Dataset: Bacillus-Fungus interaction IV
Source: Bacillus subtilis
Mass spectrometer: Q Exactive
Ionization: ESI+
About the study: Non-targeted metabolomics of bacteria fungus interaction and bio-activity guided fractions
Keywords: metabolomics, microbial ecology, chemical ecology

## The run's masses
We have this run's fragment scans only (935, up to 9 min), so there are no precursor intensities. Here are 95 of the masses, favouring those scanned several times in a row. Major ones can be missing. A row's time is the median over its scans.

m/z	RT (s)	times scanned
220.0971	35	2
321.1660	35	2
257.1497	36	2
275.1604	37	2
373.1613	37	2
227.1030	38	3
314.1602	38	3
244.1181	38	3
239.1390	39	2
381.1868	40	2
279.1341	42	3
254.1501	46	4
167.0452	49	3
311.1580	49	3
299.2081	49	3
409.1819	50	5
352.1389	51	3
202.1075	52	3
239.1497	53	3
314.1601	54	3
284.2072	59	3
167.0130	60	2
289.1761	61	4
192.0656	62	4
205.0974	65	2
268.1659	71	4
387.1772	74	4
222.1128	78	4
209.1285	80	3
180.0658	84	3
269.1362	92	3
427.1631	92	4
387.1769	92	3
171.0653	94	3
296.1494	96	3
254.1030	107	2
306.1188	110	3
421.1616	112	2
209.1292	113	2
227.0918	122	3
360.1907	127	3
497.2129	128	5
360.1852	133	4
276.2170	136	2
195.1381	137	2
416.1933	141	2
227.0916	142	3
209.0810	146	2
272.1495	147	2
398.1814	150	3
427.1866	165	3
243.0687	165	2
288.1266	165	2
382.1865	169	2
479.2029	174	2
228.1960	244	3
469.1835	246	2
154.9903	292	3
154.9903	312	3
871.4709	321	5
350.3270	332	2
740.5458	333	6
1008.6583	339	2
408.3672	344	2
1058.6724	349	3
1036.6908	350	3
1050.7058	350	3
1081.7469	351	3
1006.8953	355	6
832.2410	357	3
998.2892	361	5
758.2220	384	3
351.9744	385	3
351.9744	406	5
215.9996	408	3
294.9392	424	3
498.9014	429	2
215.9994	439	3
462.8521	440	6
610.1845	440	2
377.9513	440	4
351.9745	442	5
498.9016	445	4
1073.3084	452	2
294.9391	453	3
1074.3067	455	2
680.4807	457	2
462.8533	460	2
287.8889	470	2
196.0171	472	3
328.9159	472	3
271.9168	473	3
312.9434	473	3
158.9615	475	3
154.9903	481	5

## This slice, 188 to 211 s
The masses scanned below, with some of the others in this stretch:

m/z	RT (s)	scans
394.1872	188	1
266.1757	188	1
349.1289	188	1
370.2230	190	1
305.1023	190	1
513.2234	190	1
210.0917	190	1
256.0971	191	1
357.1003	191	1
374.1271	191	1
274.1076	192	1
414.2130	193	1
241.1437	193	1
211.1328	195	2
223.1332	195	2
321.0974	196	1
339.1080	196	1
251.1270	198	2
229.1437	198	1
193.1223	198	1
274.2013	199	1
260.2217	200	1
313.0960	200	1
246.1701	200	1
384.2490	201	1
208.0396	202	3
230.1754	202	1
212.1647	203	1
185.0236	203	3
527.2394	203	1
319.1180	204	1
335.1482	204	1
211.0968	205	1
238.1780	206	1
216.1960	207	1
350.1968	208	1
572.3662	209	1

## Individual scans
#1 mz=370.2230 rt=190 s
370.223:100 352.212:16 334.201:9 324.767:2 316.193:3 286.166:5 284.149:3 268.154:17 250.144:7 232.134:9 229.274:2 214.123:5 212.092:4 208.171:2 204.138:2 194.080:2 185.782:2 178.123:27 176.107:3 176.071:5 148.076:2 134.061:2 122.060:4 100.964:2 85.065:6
Ion formula probably C19H32NO6+.
Fragment ions:
- 370.223 = C19H32NO6+ precursor
- 352.212 = C19H30NO5+
- 334.201 = C19H28NO4+
- 286.166 = C14H24NO5+
- 284.149 = C14H22NO5+
- 268.154 = C14H22NO4+
- 250.144 = C14H20NO3+
- 212.092 = C10H14NO4+
- 208.171 = C13H22NO+
- 204.138 = C13H18NO+
- 178.123 = C11H16NO+
- 176.107 = C11H14NO+
- 176.071 = C10H10NO2+
- 148.076 = C9H10NO+
- 134.061 = C8H8NO+
- 122.060 = C7H8NO+
- 85.065 = C5H9O+

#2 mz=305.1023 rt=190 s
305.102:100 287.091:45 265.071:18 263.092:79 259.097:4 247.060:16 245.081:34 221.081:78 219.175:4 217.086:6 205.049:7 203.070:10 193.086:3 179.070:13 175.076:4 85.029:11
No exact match. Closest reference: 6,8-dihydroxy-7-[(2R,4R)-4-methoxy-5-oxooxolan-2-yl]-3-methylisochromen-1-one, COC1CC(c2c(O)cc3cc(C)oc(=O)c3c2O)OC1=O ([M+H]+ 307.0812), shifted by -1.9793 (+CH2 -O). 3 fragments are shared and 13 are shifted. That gives C16H16O6 ([M+H]+). The formula is firmer than the structure.
Fragment ions:
- 305.102 = C16H17O6+ precursor
- 287.091 = C16H15O5+
- 265.071 = C13H13O6+
- 263.092 = C14H15O5+
- 259.097 = C15H15O4+
- 247.060 = C13H11O5+
- 245.081 = C14H13O4+
- 221.081 = C12H13O4+
- 217.086 = C13H13O3+
- 205.049 = C11H9O4+
- 203.070 = C12H11O3+
- 179.070 = C10H11O3+
- 175.076 = C11H11O2+
- 85.029 = C4H5O2+

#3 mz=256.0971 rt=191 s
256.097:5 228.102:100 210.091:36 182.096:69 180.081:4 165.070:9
Likely formula C15H13NO3 ([M+H]+, ion C15H14NO3+).
Fragment ions:
- 256.097 = C15H14NO3+ precursor
- 228.102 = C14H14NO2+
- 210.091 = C14H12NO+
- 182.096 = C13H12N+
- 180.081 = C13H10N+
- 165.070 = C13H9+
Chance of each structure for C15H13NO3 [M+H]+:
- O=Cc1ccc2n1C(Cc1ccccc1)C(=O)OC2 (0.31)
- none of these (0.69)

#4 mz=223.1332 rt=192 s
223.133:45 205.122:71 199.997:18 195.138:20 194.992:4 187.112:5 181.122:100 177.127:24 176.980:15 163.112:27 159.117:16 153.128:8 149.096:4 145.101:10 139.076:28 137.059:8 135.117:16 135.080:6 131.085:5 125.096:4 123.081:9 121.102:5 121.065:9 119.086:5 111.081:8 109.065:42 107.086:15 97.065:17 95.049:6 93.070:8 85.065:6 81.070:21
The ion is C13H19O3+.
Fragment ions:
- 223.133 = C13H19O3+ precursor
- 205.122 = C13H17O2+
- 195.138 = C12H19O2+
- 187.112 = C13H15O+
- 181.122 = C11H17O2+
- 177.127 = C12H17O+
- 163.112 = C11H15O+
- 159.117 = C12H15+
- 153.128 = C10H17O+
- 149.096 = C10H13O+
- 145.101 = C11H13+
- 139.076 = C8H11O2+
- 137.059 = C8H9O2+
- 135.117 = C10H15+
- 135.080 = C9H11O+
- 131.085 = C10H11+
- 125.096 = C8H13O+
- 123.081 = C8H11O+
- 121.102 = C9H13+
- 121.065 = C8H9O+
- 119.086 = C9H11+
- 111.081 = C7H11O+
- 109.065 = C7H9O+
- 107.086 = C8H11+
- 97.065 = C6H9O+
- 95.049 = C6H7O+
- 93.070 = C7H9+
- 85.065 = C5H9O+
- 81.070 = C6H9+

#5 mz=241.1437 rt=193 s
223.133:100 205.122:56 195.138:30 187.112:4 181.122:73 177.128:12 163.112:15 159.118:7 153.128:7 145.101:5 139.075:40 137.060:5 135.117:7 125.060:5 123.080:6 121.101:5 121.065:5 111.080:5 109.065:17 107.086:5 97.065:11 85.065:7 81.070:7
The ion is C13H21O4+.
Fragment ions:
- 223.133 = C13H19O3+
- 205.122 = C13H17O2+
- 195.138 = C12H19O2+
- 187.112 = C13H15O+
- 181.122 = C11H17O2+
- 177.128 = C12H17O+
- 163.112 = C11H15O+
- 159.118 = C12H15+
- 153.128 = C10H17O+
- 145.101 = C11H13+
- 139.075 = C8H11O2+
- 137.060 = C8H9O2+
- 135.117 = C10H15+
- 125.060 = C7H9O2+
- 123.080 = C8H11O+
- 121.101 = C9H13+
- 121.065 = C8H9O+
- 111.080 = C7H11O+
- 109.065 = C7H9O+
- 107.086 = C8H11+
- 97.065 = C6H9O+
- 85.065 = C5H9O+
- 81.070 = C6H9+

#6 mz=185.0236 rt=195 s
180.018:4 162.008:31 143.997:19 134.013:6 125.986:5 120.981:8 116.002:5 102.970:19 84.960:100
Reads as calcium adduct ion (CaC5H9N2O3+).

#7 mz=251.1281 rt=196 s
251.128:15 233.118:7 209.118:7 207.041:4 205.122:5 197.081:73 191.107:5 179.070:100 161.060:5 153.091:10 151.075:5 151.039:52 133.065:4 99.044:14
Likely formula C14H18O4 ([M+H]+, ion C14H19O4+).
Fragment ions:
- 251.128 = C14H19O4+ precursor
- 233.118 = C14H17O3+
- 209.118 = C12H17O3+
- 205.122 = C13H17O2+
- 197.081 = C10H13O4+
- 191.107 = C12H15O2+
- 179.070 = C10H11O3+
- 161.060 = C10H9O2+
- 153.091 = C9H13O2+
- 151.075 = C9H11O2+
- 151.039 = C8H7O3+
- 133.065 = C9H9O+
- 99.044 = C5H7O2+

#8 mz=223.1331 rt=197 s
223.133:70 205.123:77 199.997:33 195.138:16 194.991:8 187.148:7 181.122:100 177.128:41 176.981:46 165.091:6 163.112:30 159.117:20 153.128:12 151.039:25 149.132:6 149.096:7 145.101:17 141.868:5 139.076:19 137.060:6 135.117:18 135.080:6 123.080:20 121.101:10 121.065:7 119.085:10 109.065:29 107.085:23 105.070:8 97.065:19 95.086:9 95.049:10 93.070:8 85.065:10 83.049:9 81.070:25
The ion is C13H19O3+.
Fragment ions:
- 223.133 = C13H19O3+ precursor
- 205.123 = C13H17O2+
- 195.138 = C12H19O2+
- 181.122 = C11H17O2+
- 177.128 = C12H17O+
- 165.091 = C10H13O2+
- 163.112 = C11H15O+
- 159.117 = C12H15+
- 153.128 = C10H17O+
- 151.039 = C8H7O3+
- 149.132 = C11H17+
- 149.096 = C10H13O+
- 145.101 = C11H13+
- 139.076 = C8H11O2+
- 137.060 = C8H9O2+
- 135.117 = C10H15+
- 135.080 = C9H11O+
- 123.080 = C8H11O+
- 121.101 = C9H13+
- 121.065 = C8H9O+
- 119.085 = C9H11+
- 109.065 = C7H9O+
- 107.085 = C8H11+
- 105.070 = C8H9+
- 97.065 = C6H9O+
- 95.086 = C7H11+
- 95.049 = C6H7O+
- 93.070 = C7H9+
- 85.065 = C5H9O+
- 83.049 = C5H7O+
- 81.070 = C6H9+

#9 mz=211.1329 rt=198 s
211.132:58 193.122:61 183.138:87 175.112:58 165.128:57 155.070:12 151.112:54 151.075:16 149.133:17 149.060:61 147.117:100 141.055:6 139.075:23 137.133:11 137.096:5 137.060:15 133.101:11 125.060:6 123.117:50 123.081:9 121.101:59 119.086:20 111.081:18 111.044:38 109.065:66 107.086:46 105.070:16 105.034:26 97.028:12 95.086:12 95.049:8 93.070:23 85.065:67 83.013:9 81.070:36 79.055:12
The ion is C12H19O3+. May be an in-source fragment.
Fragment ions:
- 211.132 = C12H19O3+ precursor
- 193.122 = C12H17O2+
- 183.138 = C11H19O2+
- 175.112 = C12H15O+
- 165.128 = C11H17O+
- 155.070 = C8H11O3+
- 151.112 = C10H15O+
- 151.075 = C9H11O2+
- 149.133 = C11H17+
- 149.060 = C9H9O2+
- 147.117 = C11H15+
- 141.055 = C7H9O3+
- 139.075 = C8H11O2+
- 137.133 = C10H17+
- 137.096 = C9H13O+
- 137.060 = C8H9O2+
- 133.101 = C10H13+
- 125.060 = C7H9O2+
- 123.117 = C9H15+
- 123.081 = C8H11O+
- 121.101 = C9H13+
- 119.086 = C9H11+
- 111.081 = C7H11O+
- 111.044 = C6H7O2+
- 109.065 = C7H9O+
- 107.086 = C8H11+
- 105.070 = C8H9+
- 105.034 = C7H5O+
- 97.028 = C5H5O2+
- 95.086 = C7H11+
- 95.049 = C6H7O+
- 93.070 = C7H9+
- 85.065 = C5H9O+
- 83.013 = C4H3O2+
- 81.070 = C6H9+
- 79.055 = C6H7+

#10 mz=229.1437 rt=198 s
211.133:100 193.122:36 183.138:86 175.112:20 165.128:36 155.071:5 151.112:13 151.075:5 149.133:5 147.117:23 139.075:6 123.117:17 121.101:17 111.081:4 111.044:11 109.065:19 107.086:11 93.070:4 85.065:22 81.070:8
Likely formula C12H20O4 ([M+H]+, ion C12H21O4+).
Fragment ions:
- 211.133 = C12H19O3+
- 193.122 = C12H17O2+
- 183.138 = C11H19O2+
- 175.112 = C12H15O+
- 165.128 = C11H17O+
- 155.071 = C8H11O3+
- 151.112 = C10H15O+
- 151.075 = C9H11O2+
- 149.133 = C11H17+
- 147.117 = C11H15+
- 139.075 = C8H11O2+
- 123.117 = C9H15+
- 121.101 = C9H13+
- 111.081 = C7H11O+
- 111.044 = C6H7O2+
- 109.065 = C7H9O+
- 107.086 = C8H11+
- 93.070 = C7H9+
- 85.065 = C5H9O+
- 81.070 = C6H9+

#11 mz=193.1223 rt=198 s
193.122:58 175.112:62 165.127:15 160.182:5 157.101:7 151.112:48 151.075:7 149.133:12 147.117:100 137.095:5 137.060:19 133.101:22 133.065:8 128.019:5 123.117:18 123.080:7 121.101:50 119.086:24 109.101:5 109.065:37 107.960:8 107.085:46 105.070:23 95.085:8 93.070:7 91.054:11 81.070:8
Elutes with scan 10, and together they fit one molecule, C12H20O4, as [M+H]+ there and [M+H-2H2O]+ here. The ion is then C12H17O2+.
Fragment ions:
- 193.122 = C12H17O2+ precursor
- 175.112 = C12H15O+
- 165.127 = C11H17O+
- 157.101 = C12H13+
- 151.112 = C10H15O+
- 151.075 = C9H11O2+
- 149.133 = C11H17+
- 147.117 = C11H15+
- 137.095 = C9H13O+
- 137.060 = C8H9O2+
- 133.101 = C10H13+
- 133.065 = C9H9O+
- 123.117 = C9H15+
- 123.080 = C8H11O+
- 121.101 = C9H13+
- 119.086 = C9H11+
- 109.101 = C8H13+
- 109.065 = C7H9O+
- 107.085 = C8H11+
- 105.070 = C8H9+
- 95.085 = C7H11+
- 93.070 = C7H9+
- 91.054 = C7H7+
- 81.070 = C6H9+

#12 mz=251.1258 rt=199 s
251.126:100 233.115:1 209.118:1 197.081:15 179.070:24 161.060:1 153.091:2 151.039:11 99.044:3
The ion is C12H20NaO4+. This ion alone may not settle the call.

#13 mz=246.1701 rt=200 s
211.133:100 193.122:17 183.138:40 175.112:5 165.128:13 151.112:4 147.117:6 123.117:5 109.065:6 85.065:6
Elutes with scan 10, and together they fit one molecule, C12H20O4, as [M+H]+ there and [M+NH4]+ here. That would make the ion C12H24NO4+.
Fragment ions:
- 211.133 = C12H19O3+
- 193.122 = C12H17O2+
- 183.138 = C11H19O2+
- 175.112 = C12H15O+
- 165.128 = C11H17O+
- 151.112 = C10H15O+
- 147.117 = C11H15+
- 123.117 = C9H15+
- 109.065 = C7H9O+
- 85.065 = C5H9O+

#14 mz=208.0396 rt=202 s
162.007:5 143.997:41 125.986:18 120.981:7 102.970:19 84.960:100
Reads as calcium adduct ion (CaC7H10N3O2+).

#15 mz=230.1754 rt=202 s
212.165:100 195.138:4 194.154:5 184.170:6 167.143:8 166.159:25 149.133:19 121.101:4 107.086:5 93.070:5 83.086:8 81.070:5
Likely formula C12H23NO3 ([M+H]+, ion C12H24NO3+). Class: Fatty Acyls.
Fragment ions:
- 212.165 = C12H22NO2+
- 195.138 = C12H19O2+
- 194.154 = C12H20NO+
- 184.170 = C11H22NO+
- 167.143 = C11H19O+
- 166.159 = C11H20N+
- 149.133 = C11H17+
- 121.101 = C9H13+
- 107.086 = C8H11+
- 93.070 = C7H9+
- 83.086 = C6H11+
- 81.070 = C6H9+
Chance of each structure for C12H23NO3 [M+H]+:
- 12-amino-12-oxododecanoic acid, NC(=O)CCCCCCCCCCC(=O)O (in silico) (0.21)
- none of these (0.79)

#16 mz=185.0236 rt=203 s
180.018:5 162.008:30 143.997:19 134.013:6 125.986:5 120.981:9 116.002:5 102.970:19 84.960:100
Reads as calcium adduct ion (CaC5H9N2O3+).

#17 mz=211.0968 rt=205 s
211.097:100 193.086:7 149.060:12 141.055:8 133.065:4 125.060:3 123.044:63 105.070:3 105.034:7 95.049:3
The ion is C11H15O4+.
Fragment ions:
- 211.097 = C11H15O4+ precursor
- 193.086 = C11H13O3+
- 149.060 = C9H9O2+
- 141.055 = C7H9O3+
- 133.065 = C9H9O+
- 125.060 = C7H9O2+
- 123.044 = C7H7O2+
- 105.070 = C8H9+
- 105.034 = C7H5O+
- 95.049 = C6H7O+

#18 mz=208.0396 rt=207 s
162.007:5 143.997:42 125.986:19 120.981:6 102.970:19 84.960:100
Reads as calcium adduct ion (CaC7H10N3O2+).

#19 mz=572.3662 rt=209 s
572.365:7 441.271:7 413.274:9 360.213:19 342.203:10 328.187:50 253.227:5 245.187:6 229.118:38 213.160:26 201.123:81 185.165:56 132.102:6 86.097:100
Likely formula C27H49N5O8 ([M+H]+, ion C27H50N5O8+).
Fragment ions:
- 572.365 = C27H50N5O8+ precursor
- 441.271 = C21H37N4O6+
- 360.213 = C16H30N3O6+
- 342.203 = C16H28N3O5+
- 328.187 = C15H26N3O5+
- 253.227 = C15H29N2O+
- 245.187 = C12H25N2O3+
- 229.118 = C10H17N2O4+
- 213.160 = C11H21N2O2+
- 201.123 = C9H17N2O3+
- 185.165 = C10H21N2O+
- 132.102 = C6H14NO2+
- 86.097 = C5H12N+

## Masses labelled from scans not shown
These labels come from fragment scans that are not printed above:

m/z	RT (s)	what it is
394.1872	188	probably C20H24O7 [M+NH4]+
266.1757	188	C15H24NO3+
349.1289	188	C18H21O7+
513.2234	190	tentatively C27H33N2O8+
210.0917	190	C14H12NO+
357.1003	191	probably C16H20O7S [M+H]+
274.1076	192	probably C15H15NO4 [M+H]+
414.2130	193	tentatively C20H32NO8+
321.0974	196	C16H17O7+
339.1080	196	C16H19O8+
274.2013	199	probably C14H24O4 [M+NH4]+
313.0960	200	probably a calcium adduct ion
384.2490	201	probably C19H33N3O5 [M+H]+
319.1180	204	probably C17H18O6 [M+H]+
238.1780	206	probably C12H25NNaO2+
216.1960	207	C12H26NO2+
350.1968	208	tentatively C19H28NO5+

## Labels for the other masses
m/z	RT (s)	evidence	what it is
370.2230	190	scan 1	tentatively C19H32NO6+
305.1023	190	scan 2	probably C16H16O6 [M+H]+
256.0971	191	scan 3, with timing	probably [M+H-H2O]+ of the molecule that gives 274.1076 (C15H15NO4)
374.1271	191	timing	probably [M+NH4]+ of the molecule that gives 357.1003 (C16H20O7S)
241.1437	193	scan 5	C13H21O4+
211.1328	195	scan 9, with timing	probably [M+H-H2O]+ of the molecule that gives 229.1437 (C12H20O4)
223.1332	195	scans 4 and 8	C13H19O3+
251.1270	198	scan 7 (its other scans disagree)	probably C14H18O4 [M+H]+
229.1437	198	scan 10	probably C12H20O4 [M+H]+
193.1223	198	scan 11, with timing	probably [M+H-2H2O]+ of the molecule that gives 229.1437 (C12H20O4)
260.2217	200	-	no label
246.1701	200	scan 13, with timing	probably [M+NH4]+ of the molecule that gives 229.1437 (C12H20O4)
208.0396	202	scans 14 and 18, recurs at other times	probably a calcium adduct ion (perhaps background, or a peak's tail)
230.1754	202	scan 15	probably C12H23NO3 [M+H]+
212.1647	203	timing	probably [M+H-H2O]+ of the molecule that gives 230.1754 (C12H23NO3)
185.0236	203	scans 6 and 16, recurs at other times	probably a calcium adduct ion (perhaps background, or a peak's tail)
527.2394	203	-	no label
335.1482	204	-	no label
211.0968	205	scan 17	C11H15O4+
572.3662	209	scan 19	probably C27H49N5O8 [M+H]+

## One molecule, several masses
- At 191 s, 2 masses probably come from one molecule, C16H20O7S: 357.1003 [M+H]+ and 374.1271 [M+NH4]+.
- At 192 s, 2 masses probably come from one molecule, C15H15NO4: 274.1076 [M+H]+ and 256.0971 [M+H-H2O]+.
- At 198 s, 4 masses probably come from one molecule, C12H20O4: 229.1437 [M+H]+, 246.1701 [M+NH4]+, 211.1328 [M+H-H2O]+ and 193.1223 [M+H-2H2O]+.
- At 202 s, 2 masses probably come from one molecule, C12H23NO3: 230.1754 [M+H]+ and 212.1647 [M+H-H2O]+.